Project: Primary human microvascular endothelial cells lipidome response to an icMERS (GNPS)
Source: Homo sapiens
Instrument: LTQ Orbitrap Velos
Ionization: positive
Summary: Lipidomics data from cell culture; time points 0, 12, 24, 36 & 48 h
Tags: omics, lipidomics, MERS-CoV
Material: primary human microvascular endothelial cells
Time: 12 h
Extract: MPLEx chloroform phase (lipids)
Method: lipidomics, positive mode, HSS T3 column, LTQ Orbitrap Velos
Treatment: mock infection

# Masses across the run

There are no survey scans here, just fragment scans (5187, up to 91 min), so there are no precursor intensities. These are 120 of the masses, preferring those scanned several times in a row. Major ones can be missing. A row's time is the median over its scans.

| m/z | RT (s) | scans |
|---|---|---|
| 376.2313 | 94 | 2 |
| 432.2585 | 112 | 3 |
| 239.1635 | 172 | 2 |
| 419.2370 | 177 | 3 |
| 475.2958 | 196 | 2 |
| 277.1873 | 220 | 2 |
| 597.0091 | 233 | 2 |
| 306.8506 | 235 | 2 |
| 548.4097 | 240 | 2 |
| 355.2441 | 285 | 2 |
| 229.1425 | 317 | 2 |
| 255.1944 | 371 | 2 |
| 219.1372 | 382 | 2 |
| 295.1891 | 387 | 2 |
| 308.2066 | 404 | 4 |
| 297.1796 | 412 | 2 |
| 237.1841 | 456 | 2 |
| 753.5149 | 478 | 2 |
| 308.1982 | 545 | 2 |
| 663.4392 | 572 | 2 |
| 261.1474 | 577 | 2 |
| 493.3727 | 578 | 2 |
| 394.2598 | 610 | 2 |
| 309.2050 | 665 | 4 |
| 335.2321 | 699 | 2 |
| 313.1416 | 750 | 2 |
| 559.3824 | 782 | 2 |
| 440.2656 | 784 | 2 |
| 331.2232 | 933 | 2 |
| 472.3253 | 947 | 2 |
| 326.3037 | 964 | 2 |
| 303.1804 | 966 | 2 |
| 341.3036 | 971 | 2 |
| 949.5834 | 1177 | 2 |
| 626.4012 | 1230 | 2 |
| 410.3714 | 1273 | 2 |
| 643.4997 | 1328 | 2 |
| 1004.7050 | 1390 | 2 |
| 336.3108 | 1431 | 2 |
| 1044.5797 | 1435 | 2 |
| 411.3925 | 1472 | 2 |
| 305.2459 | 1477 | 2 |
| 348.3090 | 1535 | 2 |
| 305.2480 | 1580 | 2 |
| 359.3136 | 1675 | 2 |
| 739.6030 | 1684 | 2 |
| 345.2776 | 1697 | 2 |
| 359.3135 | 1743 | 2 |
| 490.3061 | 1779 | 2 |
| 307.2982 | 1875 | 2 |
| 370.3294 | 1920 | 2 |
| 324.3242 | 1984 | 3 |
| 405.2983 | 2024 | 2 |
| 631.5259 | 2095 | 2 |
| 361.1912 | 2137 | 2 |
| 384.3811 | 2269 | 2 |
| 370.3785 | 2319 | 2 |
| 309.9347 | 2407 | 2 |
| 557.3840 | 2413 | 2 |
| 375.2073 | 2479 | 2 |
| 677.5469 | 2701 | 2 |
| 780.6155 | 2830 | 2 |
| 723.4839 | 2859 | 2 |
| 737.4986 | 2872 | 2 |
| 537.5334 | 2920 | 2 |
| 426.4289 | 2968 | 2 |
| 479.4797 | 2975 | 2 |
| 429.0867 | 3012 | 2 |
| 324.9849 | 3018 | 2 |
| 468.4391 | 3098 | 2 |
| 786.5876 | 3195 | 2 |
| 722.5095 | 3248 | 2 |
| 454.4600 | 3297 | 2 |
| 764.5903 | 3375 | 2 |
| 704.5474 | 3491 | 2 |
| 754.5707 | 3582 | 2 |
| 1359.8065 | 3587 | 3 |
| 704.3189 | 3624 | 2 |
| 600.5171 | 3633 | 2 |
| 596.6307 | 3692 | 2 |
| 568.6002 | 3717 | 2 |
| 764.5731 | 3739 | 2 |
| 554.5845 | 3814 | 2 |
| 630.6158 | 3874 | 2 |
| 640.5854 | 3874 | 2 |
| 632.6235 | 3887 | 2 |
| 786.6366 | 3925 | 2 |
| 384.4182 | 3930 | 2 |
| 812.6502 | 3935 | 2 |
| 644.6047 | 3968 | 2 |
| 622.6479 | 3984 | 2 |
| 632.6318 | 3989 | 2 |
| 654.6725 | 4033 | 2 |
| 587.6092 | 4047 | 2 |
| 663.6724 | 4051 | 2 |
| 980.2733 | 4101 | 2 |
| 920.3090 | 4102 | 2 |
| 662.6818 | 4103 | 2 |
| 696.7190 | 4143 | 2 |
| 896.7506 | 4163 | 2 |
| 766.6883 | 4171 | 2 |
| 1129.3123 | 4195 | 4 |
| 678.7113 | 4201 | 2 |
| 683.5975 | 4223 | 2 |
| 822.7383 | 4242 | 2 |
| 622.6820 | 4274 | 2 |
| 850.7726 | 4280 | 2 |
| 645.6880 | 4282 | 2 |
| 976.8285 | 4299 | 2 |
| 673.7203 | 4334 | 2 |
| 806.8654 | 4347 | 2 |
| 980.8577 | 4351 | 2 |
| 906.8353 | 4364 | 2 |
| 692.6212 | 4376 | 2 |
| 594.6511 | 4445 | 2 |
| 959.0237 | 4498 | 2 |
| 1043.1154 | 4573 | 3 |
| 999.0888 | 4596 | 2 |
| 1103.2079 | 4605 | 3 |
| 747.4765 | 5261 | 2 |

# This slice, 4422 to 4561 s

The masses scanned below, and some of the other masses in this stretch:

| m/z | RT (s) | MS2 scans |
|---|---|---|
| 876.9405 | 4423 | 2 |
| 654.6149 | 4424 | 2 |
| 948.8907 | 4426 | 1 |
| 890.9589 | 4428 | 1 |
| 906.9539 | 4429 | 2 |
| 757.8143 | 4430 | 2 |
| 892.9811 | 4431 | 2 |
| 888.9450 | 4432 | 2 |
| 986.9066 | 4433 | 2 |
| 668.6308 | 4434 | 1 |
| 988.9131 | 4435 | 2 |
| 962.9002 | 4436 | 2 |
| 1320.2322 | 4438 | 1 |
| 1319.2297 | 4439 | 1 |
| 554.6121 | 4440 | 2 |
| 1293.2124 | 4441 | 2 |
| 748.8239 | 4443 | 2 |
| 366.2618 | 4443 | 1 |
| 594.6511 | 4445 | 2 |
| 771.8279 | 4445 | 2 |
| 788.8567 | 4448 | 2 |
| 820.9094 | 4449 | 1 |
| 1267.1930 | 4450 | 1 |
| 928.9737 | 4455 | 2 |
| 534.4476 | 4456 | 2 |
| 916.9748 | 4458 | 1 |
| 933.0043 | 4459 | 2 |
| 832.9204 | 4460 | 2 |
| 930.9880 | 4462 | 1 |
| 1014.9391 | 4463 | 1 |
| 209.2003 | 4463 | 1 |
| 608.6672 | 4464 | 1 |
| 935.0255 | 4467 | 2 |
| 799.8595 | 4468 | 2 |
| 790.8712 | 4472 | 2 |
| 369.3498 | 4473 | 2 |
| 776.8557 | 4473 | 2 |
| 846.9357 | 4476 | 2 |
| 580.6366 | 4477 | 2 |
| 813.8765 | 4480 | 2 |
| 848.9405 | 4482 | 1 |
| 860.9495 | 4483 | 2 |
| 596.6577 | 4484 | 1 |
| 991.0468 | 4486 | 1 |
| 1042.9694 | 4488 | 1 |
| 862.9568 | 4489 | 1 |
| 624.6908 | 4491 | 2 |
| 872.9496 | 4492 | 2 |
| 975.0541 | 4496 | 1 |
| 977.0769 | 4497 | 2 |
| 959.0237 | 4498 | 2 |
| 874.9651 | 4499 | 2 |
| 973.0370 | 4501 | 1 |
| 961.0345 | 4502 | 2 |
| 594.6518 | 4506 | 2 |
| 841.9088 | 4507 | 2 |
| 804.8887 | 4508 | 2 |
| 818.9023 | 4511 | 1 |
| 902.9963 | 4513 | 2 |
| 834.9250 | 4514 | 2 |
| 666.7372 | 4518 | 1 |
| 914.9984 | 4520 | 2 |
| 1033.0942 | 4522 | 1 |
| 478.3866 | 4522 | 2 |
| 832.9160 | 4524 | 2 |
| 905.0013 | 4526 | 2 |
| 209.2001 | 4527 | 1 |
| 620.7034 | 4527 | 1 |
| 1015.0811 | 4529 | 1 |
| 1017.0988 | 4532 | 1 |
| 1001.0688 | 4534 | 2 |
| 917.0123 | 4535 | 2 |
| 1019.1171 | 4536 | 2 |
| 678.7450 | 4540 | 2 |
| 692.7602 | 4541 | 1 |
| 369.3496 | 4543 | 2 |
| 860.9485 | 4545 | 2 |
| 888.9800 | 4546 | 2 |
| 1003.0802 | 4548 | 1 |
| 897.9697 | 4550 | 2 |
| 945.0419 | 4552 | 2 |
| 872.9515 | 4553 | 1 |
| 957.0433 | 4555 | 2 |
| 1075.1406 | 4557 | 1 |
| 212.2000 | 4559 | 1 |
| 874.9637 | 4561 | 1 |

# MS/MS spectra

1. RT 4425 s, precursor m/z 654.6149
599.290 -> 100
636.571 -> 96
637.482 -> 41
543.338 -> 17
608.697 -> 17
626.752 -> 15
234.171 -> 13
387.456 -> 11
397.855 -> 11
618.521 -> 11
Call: Ion formula probably C44H80NO2+. A better scan would help confirm this.

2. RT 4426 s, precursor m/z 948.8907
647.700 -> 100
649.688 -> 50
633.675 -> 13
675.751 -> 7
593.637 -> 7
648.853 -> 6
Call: Ion formula C60H118NO6+; adduct and structure open. A better scan would help confirm this.

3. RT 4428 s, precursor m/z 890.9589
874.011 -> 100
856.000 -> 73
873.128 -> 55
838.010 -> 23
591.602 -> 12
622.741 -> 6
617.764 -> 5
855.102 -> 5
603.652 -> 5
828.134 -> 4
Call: Ion formula probably C60H124NO2+. A better scan would help confirm this. Some main peaks are unassigned, so the spectrum may be mixed.

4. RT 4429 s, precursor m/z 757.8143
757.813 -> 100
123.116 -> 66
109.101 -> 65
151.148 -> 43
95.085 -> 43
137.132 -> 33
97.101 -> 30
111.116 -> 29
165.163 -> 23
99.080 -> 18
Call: Tentative formulas, best first: C53H105O+, score 0.74. If right, neutral C53H104O, [M+H]+. Assuming C53H105O+: fragments: 165.163 C12H21+, 151.148 C11H19+, 137.132 C10H17+, 123.116 C9H15+, 111.116 C8H15+, 109.101 C8H13+, 99.080 C6H11O+, 97.101 C7H13+, 95.085 C7H11+. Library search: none.

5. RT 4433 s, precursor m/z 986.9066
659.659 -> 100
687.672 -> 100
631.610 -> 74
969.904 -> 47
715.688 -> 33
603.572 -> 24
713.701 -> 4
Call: Ion formula probably C63H120NO6+. A better scan would help confirm this.

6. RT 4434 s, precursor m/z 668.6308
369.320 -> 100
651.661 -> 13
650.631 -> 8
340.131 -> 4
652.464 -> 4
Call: Ion formula probably C45H82NO2+. A better scan would help confirm this. Some main peaks are unassigned, so the spectrum may be mixed.

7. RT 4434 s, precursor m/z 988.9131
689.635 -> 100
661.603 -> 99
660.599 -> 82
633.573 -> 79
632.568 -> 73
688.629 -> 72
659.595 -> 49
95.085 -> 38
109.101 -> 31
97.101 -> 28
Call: Ion formula probably C63H120NO6+. What was isolated is the M+2 isotope of that ion.

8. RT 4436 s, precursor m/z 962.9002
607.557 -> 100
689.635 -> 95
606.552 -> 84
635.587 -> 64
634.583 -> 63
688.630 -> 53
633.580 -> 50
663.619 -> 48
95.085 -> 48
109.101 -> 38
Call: Ion formula C61H118NO6+; adduct and structure open. What was isolated is the M+2 isotope of that ion.

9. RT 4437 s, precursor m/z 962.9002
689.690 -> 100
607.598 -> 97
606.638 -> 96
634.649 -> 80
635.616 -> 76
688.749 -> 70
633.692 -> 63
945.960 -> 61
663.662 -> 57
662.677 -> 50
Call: Ion formula probably C61H118NO6+. What was isolated is the M+2 isotope of that ion.

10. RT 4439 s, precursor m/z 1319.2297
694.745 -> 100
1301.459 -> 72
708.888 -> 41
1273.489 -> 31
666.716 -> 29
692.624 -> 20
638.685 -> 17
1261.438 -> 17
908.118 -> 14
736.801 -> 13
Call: Ion formula probably C90H160NO4+. Another ion of the same compound would help confirm this. Some main peaks are unassigned, so the spectrum may be mixed.

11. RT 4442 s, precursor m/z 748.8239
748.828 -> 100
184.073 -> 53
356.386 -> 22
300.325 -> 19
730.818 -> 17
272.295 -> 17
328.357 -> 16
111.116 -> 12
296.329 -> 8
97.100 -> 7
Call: Low-mass fragments fit 111.116 C8H15+, 97.100 C7H13+. No confident formula. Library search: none.

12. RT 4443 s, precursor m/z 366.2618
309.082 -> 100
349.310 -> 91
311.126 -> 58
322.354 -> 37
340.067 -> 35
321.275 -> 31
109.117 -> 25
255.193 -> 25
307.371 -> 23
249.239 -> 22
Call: Ion formula probably C21H36NO4+.

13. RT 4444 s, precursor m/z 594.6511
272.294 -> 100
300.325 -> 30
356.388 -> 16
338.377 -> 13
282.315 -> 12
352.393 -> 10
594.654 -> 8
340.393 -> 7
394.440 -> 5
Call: Ion formula C40H84NO+; adduct and structure open. Likely class: Organonitrogen compounds.
Peaks:
- 272.294 = C17H38NO+
- 282.315 = C19H40N+
- 300.325 = C19H42NO+
- 338.377 = C23H48N+
- 340.393 = C23H50N+
- 352.393 = C24H50N+
- 356.388 = C23H50NO+
- 394.440 = C27H56N+
- 594.654 = C40H84NO+ (precursor)

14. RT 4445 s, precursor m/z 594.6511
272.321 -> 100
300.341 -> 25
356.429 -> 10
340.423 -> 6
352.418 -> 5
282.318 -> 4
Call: Ion formula C40H84NO+; adduct and structure open. A better scan would help confirm this. Some main peaks are unassigned, so the spectrum may be mixed.

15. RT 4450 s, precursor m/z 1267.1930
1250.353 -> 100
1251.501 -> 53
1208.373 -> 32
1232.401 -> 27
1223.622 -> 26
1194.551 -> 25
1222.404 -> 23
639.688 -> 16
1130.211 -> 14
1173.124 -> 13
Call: Ion formula probably C86H156NO4+. Another ion of the same compound would help confirm this. Some main peaks are unassigned, so the spectrum may be mixed.

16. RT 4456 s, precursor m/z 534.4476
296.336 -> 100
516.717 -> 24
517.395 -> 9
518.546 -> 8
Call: Ion formula probably C33H60NO4+. A better scan would help confirm this.

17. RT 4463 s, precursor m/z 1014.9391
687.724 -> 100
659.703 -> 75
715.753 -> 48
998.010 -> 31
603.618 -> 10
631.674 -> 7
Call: Ion formula probably C65H124NO6+.
Peaks:
- 631.674 = C44H87O+
- 659.703 = C46H91O+

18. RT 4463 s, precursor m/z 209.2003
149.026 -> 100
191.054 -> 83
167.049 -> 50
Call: Ion formula C13H25N2+; adduct and structure open. A better scan would help confirm this. Some main peaks are unassigned, so the spectrum may be mixed.

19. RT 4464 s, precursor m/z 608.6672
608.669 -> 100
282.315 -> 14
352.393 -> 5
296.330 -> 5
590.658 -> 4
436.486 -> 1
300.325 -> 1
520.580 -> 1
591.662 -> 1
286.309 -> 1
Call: Ion formula probably C41H86NO+. A better scan would help confirm this.
Peaks:
- 282.315 = C19H40N+
- 286.309 = C18H40NO+
- 296.330 = C20H42N+
- 300.325 = C19H42NO+
- 352.393 = C24H50N+
- 436.486 = C30H62N+
- 520.580 = C36H74N+ loss of C5H12O
- 590.658 = C41H84N+ loss of H2O
- 608.669 = C41H86NO+ (precursor)

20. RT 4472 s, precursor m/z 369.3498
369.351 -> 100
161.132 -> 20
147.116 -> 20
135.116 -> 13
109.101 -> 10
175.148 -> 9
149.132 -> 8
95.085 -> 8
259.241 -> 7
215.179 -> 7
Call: Ion formula C27H45+; adduct and structure open. Likely class: Steroids and steroid derivatives.
Peaks:
- 95.085 = C7H11+
- 109.101 = C8H13+
- 135.116 = C10H15+
- 147.116 = C11H15+
- 149.132 = C11H17+
- 161.132 = C12H17+
- 175.148 = C13H19+
- 215.179 = C16H23+
- 259.241 = C19H31+
- 369.351 = C27H45+ (precursor)

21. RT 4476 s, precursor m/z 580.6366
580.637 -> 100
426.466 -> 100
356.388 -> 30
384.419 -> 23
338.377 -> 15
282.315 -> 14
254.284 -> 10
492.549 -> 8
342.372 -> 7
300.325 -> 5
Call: Ion formula C39H82NO+; adduct and structure open. Likely class: Organonitrogen compounds.
Peaks:
- 254.284 = C17H36N+
- 282.315 = C19H40N+
- 300.325 = C19H42NO+
- 338.377 = C23H48N+
- 342.372 = C22H48NO+
- 356.388 = C23H50NO+
- 384.419 = C25H54NO+
- 426.466 = C28H60NO+
- 492.549 = C34H70N+ loss of C5H12O
- 580.637 = C39H82NO+ (precursor)

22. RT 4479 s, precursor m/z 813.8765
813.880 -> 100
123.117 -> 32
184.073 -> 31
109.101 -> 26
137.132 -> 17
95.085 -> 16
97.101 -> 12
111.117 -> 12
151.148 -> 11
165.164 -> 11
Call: Low-mass fragments fit 165.164 C12H21+, 151.148 C11H19+, 137.132 C10H17+, 123.117 C9H15+, 111.117 C8H15+, 109.101 C8H13+, 97.101 C7H13+, 95.085 C7H11+. No confident formula. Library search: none.

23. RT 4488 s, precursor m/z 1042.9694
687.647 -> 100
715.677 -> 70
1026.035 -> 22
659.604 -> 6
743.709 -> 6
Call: Ion formula probably C67H128NO6+.
Peaks:
- 687.647 = C42H87O6+
- 715.677 = C44H91O6+
- 743.709 = C46H95O6+

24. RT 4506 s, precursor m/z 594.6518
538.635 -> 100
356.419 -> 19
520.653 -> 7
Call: Ion formula probably C40H84NO+. A better scan would help confirm this. Some main peaks are unassigned, so the spectrum may be mixed.

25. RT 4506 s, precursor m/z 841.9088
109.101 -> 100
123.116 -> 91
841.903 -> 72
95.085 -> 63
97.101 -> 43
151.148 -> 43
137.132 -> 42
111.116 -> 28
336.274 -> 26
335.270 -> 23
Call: Low-mass fragments fit 151.148 C11H19+, 137.132 C10H17+, 123.116 C9H15+, 111.116 C8H15+, 109.101 C8H13+, 97.101 C7H13+, 95.085 C7H11+. No confident formula. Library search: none.

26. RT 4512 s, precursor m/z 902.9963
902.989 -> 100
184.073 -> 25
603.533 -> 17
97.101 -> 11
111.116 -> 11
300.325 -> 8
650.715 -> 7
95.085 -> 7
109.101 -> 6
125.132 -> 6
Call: Low-mass fragments fit 125.132 C9H17+, 111.116 C8H15+, 109.101 C8H13+, 97.101 C7H13+, 95.085 C7H11+. No confident formula. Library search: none.

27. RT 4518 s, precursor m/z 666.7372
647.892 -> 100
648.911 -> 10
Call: Likely inorganic or metal-containing ion. A better scan would help confirm this.

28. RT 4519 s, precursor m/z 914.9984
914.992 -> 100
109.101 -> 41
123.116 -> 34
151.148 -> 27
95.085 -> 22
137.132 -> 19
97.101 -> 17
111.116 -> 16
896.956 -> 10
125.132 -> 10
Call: Low-mass fragments fit 151.148 C11H19+, 137.132 C10H17+, 125.132 C9H17+, 123.116 C9H15+, 111.116 C8H15+, 109.101 C8H13+, 97.101 C7H13+, 95.085 C7H11+. No confident formula. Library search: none.

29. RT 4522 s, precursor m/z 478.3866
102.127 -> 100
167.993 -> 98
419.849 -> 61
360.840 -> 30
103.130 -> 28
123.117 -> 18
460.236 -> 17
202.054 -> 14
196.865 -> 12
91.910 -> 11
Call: Ion formula probably C29H52NO4+. A better scan would help confirm this.

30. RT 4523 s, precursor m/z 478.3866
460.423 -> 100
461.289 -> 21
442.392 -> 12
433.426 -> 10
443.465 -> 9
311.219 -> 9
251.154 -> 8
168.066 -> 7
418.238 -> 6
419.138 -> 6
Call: Ion formula probably C29H52NO4+. A better scan would help confirm this.

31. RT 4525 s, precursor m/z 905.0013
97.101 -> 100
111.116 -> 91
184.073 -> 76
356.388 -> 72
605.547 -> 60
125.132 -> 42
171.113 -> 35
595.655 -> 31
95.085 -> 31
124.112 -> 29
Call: Low-mass fragments fit 125.132 C9H17+, 124.112 C8H14N+, 111.116 C8H15+, 97.101 C7H13+, 95.085 C7H11+. No confident formula. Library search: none.

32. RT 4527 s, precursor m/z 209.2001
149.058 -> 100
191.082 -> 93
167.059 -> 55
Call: Ion formula C13H25N2+; adduct and structure open. A better scan would help confirm this. Some main peaks are unassigned, so the spectrum may be mixed.

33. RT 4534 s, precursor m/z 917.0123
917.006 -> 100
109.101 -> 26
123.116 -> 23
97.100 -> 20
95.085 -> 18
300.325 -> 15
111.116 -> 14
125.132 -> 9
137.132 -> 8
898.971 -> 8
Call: Low-mass fragments fit 137.132 C10H17+, 125.132 C9H17+, 123.116 C9H15+, 111.116 C8H15+, 109.101 C8H13+, 97.100 C7H13+, 95.085 C7H11+. No confident formula. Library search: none.

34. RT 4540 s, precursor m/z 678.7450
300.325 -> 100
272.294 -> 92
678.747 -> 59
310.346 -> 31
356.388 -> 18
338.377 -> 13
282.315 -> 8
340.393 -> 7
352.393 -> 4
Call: Tentative formulas, best first: C46H96NO+, score 0.58. Assuming C46H96NO+: fragments: 356.388 C23H50NO+, 352.393 C24H50N+, 340.393 C23H50N+, 338.377 C23H48N+, 310.346 C21H44N+, 300.325 C19H42NO+, 282.315 C19H40N+, 272.294 C17H38NO+. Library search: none.

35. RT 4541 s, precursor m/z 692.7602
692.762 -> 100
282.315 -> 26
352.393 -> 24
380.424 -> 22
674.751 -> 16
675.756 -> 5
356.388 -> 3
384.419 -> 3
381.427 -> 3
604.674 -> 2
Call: Ion C47H98NO+; neutral C47H97NO, RDBE 0; structure open.
Peaks:
- 282.315 = C19H40N+
- 352.393 = C24H50N+
- 356.388 = C23H50NO+
- 380.424 = C26H54N+
- 384.419 = C25H54NO+
- 604.674 = C42H86N+ loss of C5H12O
- 674.751 = C47H96N+ loss of H2O
- 692.762 = C47H98NO+ (precursor)

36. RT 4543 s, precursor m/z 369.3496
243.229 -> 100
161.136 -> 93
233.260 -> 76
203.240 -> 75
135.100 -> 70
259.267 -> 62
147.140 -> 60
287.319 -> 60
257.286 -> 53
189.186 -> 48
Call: Ion formula C27H45+; adduct and structure open. A better scan would help confirm this. Some main peaks are unassigned, so the spectrum may be mixed.

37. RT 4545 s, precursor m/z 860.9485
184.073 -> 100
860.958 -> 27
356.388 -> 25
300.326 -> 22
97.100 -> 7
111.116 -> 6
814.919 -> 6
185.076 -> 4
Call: Low-mass fragments fit 111.116 C8H15+, 97.100 C7H13+. No confident formula. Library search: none.

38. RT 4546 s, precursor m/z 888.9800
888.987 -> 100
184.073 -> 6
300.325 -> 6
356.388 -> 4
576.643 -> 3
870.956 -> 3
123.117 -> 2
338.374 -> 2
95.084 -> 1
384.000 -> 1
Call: Low-mass fragments fit 123.117 C9H15+, 95.084 C7H11+. No confident formula. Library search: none.

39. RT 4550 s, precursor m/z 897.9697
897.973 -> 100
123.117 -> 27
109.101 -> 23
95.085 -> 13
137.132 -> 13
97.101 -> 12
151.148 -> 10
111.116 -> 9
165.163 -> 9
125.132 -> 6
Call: Low-mass fragments fit 165.163 C12H21+, 151.148 C11H19+, 137.132 C10H17+, 125.132 C9H17+, 123.117 C9H15+, 111.116 C8H15+, 109.101 C8H13+, 97.101 C7H13+, 95.085 C7H11+. No confident formula. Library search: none.

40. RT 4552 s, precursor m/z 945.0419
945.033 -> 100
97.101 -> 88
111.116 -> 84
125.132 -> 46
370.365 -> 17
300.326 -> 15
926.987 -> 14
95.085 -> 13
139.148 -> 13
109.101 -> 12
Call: Low-mass fragments fit 139.148 C10H19+, 125.132 C9H17+, 111.116 C8H15+, 109.101 C8H13+, 97.101 C7H13+, 95.085 C7H11+. No confident formula. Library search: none.

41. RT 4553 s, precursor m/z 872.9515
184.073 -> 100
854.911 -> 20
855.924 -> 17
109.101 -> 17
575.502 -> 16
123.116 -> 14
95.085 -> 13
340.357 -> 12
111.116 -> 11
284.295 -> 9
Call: Neutral losses: NH3 to 855.924. Low-mass fragments fit 123.116 C9H15+, 111.116 C8H15+, 109.101 C8H13+, 95.085 C7H11+. No confident formula. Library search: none.

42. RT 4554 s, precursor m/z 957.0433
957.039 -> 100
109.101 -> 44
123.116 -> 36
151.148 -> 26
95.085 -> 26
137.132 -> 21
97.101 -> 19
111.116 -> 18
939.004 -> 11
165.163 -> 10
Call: Low-mass fragments fit 165.163 C12H21+, 151.148 C11H19+, 137.132 C10H17+, 123.116 C9H15+, 111.116 C8H15+, 109.101 C8H13+, 97.101 C7H13+, 95.085 C7H11+. No confident formula. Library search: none.

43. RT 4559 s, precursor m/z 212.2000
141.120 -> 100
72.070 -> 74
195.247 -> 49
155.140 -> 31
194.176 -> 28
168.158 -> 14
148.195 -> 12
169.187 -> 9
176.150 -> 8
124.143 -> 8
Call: Ion formula probably C13H26NO+. Some main peaks are unassigned, so the spectrum may be mixed.

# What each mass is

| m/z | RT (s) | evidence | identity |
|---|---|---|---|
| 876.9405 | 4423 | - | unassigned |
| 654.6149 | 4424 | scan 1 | tentatively C44H80NO2+ |
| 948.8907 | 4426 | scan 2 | probably C60H118NO6+ |
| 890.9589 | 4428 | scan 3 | tentatively C60H124NO2+ (the spectrum may be mixed) |
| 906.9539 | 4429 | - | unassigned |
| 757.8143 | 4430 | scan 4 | unassigned |
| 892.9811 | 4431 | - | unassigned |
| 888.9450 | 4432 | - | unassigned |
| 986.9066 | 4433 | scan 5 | tentatively C63H120NO6+ |
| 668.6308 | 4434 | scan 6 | tentatively C45H82NO2+ (the spectrum may be mixed) |
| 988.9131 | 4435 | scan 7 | perhaps an isotope peak of C63H120NO6+ |
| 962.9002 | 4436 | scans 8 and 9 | perhaps an isotope peak of C61H118NO6+ |
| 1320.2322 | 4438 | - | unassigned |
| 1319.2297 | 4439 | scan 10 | tentatively C90H160NO4+ (the spectrum may be mixed) |
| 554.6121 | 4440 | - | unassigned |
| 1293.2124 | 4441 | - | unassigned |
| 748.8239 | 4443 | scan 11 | unassigned |
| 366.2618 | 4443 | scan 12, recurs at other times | tentatively C21H36NO4+ (perhaps background, or a peak's tail) |
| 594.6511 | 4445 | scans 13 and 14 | C40H84NO+ |
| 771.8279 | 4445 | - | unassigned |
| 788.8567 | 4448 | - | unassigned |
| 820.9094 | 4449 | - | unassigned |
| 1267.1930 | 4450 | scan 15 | tentatively C86H156NO4+ (the spectrum may be mixed) |
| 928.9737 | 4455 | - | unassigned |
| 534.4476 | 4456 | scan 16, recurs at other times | tentatively C33H60NO4+ (perhaps background, or a peak's tail) |
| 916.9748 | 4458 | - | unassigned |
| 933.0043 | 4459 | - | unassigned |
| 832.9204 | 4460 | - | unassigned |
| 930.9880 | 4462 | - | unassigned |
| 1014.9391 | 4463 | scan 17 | tentatively C65H124NO6+ |
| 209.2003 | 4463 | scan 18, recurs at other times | probably C13H25N2+ (the spectrum may be mixed) (perhaps background, or a peak's tail) |
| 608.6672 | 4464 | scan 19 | tentatively C41H86NO+ |
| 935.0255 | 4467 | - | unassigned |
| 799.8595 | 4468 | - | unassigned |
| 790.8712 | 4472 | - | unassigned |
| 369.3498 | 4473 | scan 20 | C27H45+ |
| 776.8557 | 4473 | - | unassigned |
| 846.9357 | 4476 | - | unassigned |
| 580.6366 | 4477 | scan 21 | C39H82NO+ |
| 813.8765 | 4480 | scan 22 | unassigned |
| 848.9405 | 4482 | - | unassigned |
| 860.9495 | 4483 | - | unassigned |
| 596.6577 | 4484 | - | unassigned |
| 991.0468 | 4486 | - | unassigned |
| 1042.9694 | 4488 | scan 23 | tentatively C67H128NO6+ |
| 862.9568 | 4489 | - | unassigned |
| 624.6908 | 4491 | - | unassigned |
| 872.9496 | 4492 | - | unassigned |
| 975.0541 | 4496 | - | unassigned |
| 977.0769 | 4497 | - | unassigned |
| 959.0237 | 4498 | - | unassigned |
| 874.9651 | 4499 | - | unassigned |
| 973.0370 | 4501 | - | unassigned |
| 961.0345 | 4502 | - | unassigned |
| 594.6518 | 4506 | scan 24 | tentatively C40H84NO+ (the spectrum may be mixed) |
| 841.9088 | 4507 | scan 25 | unassigned |
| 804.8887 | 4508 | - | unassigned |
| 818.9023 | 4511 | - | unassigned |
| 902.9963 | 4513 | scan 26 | unassigned |
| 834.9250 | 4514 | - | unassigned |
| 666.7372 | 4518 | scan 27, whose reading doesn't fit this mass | unassigned |
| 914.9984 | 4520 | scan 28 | unassigned |
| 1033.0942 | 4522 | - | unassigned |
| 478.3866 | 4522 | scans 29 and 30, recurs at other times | tentatively C29H52NO4+ (perhaps background, or a peak's tail) |
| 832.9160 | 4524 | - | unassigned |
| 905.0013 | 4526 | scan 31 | unassigned |
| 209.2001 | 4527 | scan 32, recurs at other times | probably C13H25N2+ (the spectrum may be mixed) (perhaps background, or a peak's tail) |
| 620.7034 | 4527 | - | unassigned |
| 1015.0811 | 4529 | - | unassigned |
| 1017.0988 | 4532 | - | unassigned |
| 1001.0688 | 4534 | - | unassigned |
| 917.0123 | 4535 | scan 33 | unassigned |
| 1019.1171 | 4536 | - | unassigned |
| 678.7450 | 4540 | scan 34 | unassigned |
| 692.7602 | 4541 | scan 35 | C47H98NO+ |
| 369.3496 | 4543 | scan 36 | probably C27H45+ (the spectrum may be mixed) |
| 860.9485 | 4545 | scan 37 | unassigned |
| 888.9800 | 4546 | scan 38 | unassigned |
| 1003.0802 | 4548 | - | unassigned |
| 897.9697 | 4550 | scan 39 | unassigned |
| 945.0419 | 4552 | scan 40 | unassigned |
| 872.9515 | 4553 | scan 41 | unassigned |
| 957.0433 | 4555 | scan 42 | unassigned |
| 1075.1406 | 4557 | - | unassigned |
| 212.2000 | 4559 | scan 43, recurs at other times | tentatively C13H26NO+ (the spectrum may be mixed) (perhaps background, or a peak's tail) |
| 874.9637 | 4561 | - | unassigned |